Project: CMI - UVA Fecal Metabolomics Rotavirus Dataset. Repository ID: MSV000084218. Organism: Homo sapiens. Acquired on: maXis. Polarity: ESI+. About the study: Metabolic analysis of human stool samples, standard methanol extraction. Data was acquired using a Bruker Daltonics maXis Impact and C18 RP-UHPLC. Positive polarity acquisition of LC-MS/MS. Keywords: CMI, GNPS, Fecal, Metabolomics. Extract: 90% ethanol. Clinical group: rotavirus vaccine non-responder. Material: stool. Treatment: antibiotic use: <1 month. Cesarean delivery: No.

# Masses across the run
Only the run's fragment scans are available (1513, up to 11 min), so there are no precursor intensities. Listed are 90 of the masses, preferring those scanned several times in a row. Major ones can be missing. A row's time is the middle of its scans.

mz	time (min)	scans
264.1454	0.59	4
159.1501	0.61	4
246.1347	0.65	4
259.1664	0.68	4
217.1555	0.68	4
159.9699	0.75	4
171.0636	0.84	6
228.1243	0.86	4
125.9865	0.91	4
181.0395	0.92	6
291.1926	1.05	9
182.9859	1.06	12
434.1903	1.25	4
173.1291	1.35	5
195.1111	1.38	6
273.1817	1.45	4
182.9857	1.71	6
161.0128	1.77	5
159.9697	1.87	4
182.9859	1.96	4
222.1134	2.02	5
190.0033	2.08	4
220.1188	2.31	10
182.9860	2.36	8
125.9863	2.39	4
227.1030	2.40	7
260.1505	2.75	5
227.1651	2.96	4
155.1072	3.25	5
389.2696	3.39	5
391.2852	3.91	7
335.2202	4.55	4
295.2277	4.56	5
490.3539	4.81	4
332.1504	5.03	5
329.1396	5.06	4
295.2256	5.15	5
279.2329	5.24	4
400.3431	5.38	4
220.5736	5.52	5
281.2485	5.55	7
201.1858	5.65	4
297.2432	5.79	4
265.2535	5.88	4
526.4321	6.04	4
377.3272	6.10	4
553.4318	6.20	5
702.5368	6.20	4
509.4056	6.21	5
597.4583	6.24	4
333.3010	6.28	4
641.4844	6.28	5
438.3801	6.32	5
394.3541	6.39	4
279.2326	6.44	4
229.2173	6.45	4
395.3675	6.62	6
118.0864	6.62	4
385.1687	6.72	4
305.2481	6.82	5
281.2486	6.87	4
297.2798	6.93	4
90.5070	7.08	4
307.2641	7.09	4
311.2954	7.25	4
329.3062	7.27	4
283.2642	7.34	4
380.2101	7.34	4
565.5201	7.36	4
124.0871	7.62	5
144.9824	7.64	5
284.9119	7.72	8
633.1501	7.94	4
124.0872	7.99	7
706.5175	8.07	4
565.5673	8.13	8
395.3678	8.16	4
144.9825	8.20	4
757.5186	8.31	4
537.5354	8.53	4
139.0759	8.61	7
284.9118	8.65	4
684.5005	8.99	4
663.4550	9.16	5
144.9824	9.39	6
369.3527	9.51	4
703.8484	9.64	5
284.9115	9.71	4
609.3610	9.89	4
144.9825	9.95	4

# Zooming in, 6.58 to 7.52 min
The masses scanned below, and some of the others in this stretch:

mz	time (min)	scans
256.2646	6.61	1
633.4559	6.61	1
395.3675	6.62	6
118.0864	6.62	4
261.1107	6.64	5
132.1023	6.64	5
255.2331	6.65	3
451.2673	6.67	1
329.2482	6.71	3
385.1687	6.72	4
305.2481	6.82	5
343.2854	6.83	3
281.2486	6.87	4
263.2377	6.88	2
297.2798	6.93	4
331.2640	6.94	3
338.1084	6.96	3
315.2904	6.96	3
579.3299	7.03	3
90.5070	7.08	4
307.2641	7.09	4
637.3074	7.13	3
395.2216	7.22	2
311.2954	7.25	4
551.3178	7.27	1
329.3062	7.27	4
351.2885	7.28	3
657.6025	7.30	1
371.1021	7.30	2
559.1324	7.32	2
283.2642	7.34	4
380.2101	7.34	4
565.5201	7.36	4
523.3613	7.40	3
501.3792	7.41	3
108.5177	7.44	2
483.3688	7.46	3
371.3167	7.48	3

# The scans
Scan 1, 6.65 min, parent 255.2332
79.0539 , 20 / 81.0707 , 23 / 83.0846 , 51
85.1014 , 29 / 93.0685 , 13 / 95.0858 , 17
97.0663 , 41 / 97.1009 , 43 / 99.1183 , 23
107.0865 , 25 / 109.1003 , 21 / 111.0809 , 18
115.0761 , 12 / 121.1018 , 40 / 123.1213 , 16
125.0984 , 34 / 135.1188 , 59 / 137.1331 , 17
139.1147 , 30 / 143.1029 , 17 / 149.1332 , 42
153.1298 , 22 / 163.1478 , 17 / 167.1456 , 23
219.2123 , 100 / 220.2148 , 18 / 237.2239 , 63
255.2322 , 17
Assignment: Ion formula C16H31O2+; adduct and structure open. This scan alone may not settle the call.

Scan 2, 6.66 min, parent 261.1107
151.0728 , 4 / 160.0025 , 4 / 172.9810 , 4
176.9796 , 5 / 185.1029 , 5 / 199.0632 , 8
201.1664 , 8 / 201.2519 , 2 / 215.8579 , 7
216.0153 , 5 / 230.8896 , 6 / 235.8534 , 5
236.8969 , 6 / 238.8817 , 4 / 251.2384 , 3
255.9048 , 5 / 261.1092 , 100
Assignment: Best ion formula, uncertain: C13H18NaO4+. This scan alone may not settle the call.

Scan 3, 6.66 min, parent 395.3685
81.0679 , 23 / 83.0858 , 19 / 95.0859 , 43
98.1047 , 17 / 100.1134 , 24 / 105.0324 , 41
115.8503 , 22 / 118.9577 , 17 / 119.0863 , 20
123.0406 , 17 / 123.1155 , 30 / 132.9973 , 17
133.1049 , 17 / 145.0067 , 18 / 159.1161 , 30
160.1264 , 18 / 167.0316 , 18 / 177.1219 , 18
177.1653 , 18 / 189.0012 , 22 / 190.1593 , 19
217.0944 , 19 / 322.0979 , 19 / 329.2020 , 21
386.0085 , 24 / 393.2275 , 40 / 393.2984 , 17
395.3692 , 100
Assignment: Ion formula C29H47+; adduct and structure open. This scan alone may not settle the call. Much of the strong signal is not assigned to this ion.

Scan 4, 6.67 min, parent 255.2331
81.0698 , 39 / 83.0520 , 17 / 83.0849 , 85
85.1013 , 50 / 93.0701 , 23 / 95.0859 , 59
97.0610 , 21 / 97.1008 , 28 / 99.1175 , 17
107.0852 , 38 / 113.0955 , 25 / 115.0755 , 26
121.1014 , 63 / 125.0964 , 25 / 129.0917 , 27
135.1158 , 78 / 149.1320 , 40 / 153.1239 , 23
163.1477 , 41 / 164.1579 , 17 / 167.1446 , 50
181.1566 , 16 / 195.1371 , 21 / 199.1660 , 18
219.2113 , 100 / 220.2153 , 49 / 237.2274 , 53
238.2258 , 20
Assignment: Ion formula C16H31O2+; adduct and structure open.

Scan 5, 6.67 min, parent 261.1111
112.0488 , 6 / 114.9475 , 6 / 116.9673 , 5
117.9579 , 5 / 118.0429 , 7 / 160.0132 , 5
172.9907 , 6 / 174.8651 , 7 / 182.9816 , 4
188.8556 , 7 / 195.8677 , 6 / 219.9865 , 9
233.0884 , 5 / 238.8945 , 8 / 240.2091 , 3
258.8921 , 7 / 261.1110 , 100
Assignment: Best ion formula, uncertain: C13H18NaO4+. This scan alone may not settle the call.

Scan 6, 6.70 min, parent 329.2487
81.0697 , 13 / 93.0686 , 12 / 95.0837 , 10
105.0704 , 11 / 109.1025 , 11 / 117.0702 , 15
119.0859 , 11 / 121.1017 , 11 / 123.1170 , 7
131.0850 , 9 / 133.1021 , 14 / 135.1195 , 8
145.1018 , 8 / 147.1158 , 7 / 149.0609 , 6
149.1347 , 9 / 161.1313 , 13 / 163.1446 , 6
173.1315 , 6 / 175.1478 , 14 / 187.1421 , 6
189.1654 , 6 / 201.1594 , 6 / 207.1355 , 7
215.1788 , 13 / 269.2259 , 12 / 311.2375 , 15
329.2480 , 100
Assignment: Ion formula C22H33O2+; adduct and structure open.

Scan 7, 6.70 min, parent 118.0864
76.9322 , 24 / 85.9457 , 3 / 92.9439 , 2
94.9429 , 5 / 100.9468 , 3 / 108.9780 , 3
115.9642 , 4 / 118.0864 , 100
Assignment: Best ion formula, uncertain: C5H12NO2+.

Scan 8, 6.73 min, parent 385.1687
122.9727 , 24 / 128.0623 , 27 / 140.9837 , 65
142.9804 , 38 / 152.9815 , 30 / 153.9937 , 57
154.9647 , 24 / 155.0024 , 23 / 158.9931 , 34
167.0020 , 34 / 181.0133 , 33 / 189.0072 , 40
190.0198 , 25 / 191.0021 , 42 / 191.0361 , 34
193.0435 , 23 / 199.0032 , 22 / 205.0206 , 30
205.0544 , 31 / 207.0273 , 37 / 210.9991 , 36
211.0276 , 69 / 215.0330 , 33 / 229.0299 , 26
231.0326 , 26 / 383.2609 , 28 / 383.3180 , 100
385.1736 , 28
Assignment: Unassigned.

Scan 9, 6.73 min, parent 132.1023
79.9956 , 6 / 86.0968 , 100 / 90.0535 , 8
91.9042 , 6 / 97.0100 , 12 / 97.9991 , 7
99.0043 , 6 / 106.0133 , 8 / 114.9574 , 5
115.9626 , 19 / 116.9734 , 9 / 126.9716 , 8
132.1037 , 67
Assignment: Tentatively Leucine, CC(C)CC(N)C(=O)O or a related isomer (C6H13NO2, [M+H]+).
Assigned peaks: 132.1037: C6H14NO2+ precursor | 86.0968: C5H12N+ (loss of CH2O2)

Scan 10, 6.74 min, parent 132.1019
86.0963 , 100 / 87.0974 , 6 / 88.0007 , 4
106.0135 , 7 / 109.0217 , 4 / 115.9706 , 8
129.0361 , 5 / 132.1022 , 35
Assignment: Ion C6H14NO2+, likely [M+H]+ of C6H13NO2; structure open. Likely class: Carboxylic acids and derivatives. This scan alone may not settle the call.
Chance of each structure for C6H13NO2 [M+H]+: Leucine, CC(C)CC(N)C(=O)O: 47% | Isoleucine, CCC(C)C(N)C(=O)O: 6% | other: 47%
Assigned peaks: 132.1022: C6H14NO2+ precursor | 86.0963: C5H12N+ (loss of CH2O2)

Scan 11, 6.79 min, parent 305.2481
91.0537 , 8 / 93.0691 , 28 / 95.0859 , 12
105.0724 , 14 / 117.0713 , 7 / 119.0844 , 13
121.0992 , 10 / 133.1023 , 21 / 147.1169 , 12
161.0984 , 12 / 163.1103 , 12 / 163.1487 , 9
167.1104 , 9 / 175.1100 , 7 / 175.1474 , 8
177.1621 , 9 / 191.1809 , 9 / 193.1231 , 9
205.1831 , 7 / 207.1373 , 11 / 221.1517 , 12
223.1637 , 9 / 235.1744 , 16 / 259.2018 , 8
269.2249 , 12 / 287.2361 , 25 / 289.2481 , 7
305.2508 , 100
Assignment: Fragments with one fitting formula: 163.1487 C12H19+, 147.1169 C11H15+, 95.0859 C7H11+.

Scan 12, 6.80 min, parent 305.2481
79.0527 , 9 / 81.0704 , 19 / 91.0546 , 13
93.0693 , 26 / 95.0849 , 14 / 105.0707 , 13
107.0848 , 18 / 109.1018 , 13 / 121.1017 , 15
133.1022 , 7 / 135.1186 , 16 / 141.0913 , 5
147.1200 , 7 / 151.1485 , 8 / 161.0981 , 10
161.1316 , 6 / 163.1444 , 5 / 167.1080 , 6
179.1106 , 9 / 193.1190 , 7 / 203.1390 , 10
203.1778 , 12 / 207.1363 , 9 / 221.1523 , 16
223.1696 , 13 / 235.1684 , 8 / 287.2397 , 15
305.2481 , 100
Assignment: Ion formula C20H33O2+; adduct and structure open.

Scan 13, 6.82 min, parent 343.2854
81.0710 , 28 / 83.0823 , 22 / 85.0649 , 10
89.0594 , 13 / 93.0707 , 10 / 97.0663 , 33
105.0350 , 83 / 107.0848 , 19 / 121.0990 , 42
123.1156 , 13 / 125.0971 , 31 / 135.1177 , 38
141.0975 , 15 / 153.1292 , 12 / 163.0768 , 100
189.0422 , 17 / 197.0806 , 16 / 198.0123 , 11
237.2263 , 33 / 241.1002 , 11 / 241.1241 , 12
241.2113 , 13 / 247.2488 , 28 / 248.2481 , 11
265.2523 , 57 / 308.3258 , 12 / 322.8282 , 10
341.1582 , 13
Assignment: Best ion formula, uncertain: C20H39O4+. Much of the strong signal is not assigned to this ion.

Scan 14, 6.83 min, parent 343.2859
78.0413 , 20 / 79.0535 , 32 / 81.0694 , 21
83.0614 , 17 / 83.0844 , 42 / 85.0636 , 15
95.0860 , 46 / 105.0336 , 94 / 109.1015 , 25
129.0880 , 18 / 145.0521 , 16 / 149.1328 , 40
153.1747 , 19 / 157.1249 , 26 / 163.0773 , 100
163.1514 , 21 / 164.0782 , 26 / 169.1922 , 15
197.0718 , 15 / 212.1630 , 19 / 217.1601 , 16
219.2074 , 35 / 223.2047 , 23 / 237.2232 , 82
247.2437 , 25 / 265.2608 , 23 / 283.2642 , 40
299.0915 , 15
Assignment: Best ion formula, uncertain: C20H39O4+. Much of the strong signal is not assigned to this ion.

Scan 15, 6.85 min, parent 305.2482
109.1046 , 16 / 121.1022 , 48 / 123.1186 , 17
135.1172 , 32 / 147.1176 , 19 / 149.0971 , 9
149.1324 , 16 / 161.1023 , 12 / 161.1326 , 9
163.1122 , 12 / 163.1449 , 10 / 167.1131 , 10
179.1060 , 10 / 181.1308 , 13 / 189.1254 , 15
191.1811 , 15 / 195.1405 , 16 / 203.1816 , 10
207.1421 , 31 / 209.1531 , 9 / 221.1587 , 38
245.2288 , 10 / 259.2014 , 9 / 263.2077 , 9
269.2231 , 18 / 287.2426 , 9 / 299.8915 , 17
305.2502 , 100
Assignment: Fragments with one fitting formula: 163.1122 C11H15O+, 161.1326 C12H17+, 149.1324 C11H17+, 149.0971 C10H13O+, 147.1176 C11H15+, 135.1172 C10H15+.

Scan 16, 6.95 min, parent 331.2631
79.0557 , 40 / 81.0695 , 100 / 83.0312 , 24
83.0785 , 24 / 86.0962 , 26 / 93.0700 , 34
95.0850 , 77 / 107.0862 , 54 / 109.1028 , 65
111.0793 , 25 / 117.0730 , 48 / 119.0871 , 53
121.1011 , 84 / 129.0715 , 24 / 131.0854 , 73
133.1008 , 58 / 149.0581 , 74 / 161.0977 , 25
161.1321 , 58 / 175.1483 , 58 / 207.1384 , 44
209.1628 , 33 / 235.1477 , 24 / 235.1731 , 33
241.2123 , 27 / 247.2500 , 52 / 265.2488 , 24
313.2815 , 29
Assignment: Fragments with one fitting formula: 131.0854 C10H11+, 121.1011 C9H13+, 107.0862 C8H11+, 93.0700 C7H9+, 86.0962 C5H12N+, 81.0695 C6H9+. Possible markers: 86.0962 (leucine or isoleucine immonium).

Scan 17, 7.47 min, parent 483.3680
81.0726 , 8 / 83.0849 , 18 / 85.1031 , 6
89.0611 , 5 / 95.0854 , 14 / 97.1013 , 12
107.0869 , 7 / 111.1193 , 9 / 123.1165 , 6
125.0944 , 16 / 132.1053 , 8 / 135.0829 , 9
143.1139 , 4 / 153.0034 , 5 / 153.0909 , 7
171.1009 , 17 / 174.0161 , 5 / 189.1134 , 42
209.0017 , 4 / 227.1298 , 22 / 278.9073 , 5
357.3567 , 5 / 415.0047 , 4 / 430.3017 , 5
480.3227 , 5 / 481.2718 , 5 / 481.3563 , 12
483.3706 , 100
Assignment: Fragments with one fitting formula: 97.1013 C7H13+, 95.0854 C7H11+.

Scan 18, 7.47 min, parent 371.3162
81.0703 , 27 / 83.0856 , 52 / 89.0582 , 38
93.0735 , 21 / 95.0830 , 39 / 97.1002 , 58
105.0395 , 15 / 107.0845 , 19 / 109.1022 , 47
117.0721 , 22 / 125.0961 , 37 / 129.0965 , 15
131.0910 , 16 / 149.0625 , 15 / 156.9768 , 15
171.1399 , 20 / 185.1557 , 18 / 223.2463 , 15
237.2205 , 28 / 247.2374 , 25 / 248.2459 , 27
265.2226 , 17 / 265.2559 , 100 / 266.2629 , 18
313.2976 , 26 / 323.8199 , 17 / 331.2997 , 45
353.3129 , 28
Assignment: Best ion formula, uncertain: C22H43O4+. Much of the strong signal is not assigned to this ion.

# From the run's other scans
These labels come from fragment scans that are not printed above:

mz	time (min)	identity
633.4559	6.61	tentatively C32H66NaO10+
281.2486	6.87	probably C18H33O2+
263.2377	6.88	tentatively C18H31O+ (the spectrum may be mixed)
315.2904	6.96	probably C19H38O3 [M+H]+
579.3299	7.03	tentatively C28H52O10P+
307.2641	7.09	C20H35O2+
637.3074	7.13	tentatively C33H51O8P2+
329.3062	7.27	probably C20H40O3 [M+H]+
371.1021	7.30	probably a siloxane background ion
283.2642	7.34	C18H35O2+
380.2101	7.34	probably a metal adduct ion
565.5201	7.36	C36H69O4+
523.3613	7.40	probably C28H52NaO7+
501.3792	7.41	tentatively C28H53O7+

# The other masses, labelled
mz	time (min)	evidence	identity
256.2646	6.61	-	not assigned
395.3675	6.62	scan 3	probably C29H47+ (the spectrum may be mixed)
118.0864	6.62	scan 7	tentatively C5H12NO2+
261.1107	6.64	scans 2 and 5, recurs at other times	tentatively C13H18NaO4+ (perhaps background, or a peak's tail)
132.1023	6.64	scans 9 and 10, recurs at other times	tentatively Leucine or an isomer, C6H13NO2 [M+H]+ (perhaps background, or a peak's tail)
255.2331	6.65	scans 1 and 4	probably C16H31O2+
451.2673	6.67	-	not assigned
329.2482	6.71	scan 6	probably C22H33O2+
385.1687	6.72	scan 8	not assigned
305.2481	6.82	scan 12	probably C20H33O2+
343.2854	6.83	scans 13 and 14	tentatively C20H39O4+ (the spectrum may be mixed)
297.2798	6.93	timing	probably [M+H-H2O]+ of the molecule that gives 315.2904 (C19H38O3)
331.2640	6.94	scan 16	not assigned
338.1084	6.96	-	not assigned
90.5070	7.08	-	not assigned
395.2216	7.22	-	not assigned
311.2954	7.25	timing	probably [M+H-H2O]+ of the molecule that gives 329.3062 (C20H40O3)
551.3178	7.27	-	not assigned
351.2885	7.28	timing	probably [M+Na]+ of the molecule that gives 329.3062 (C20H40O3)
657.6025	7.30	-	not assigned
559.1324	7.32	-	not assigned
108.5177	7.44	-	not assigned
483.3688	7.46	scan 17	not assigned
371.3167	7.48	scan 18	tentatively C22H43O4+ (the spectrum may be mixed)

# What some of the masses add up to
- At 6.96 min, 2 masses probably come from one molecule, C19H38O3: 315.2904 [M+H]+ and 297.2798 [M+H-H2O]+.
- At 7.27 min, 3 masses probably come from one molecule, C20H40O3: 329.3062 [M+H]+, 351.2885 [M+Na]+ and 311.2954 [M+H-H2O]+.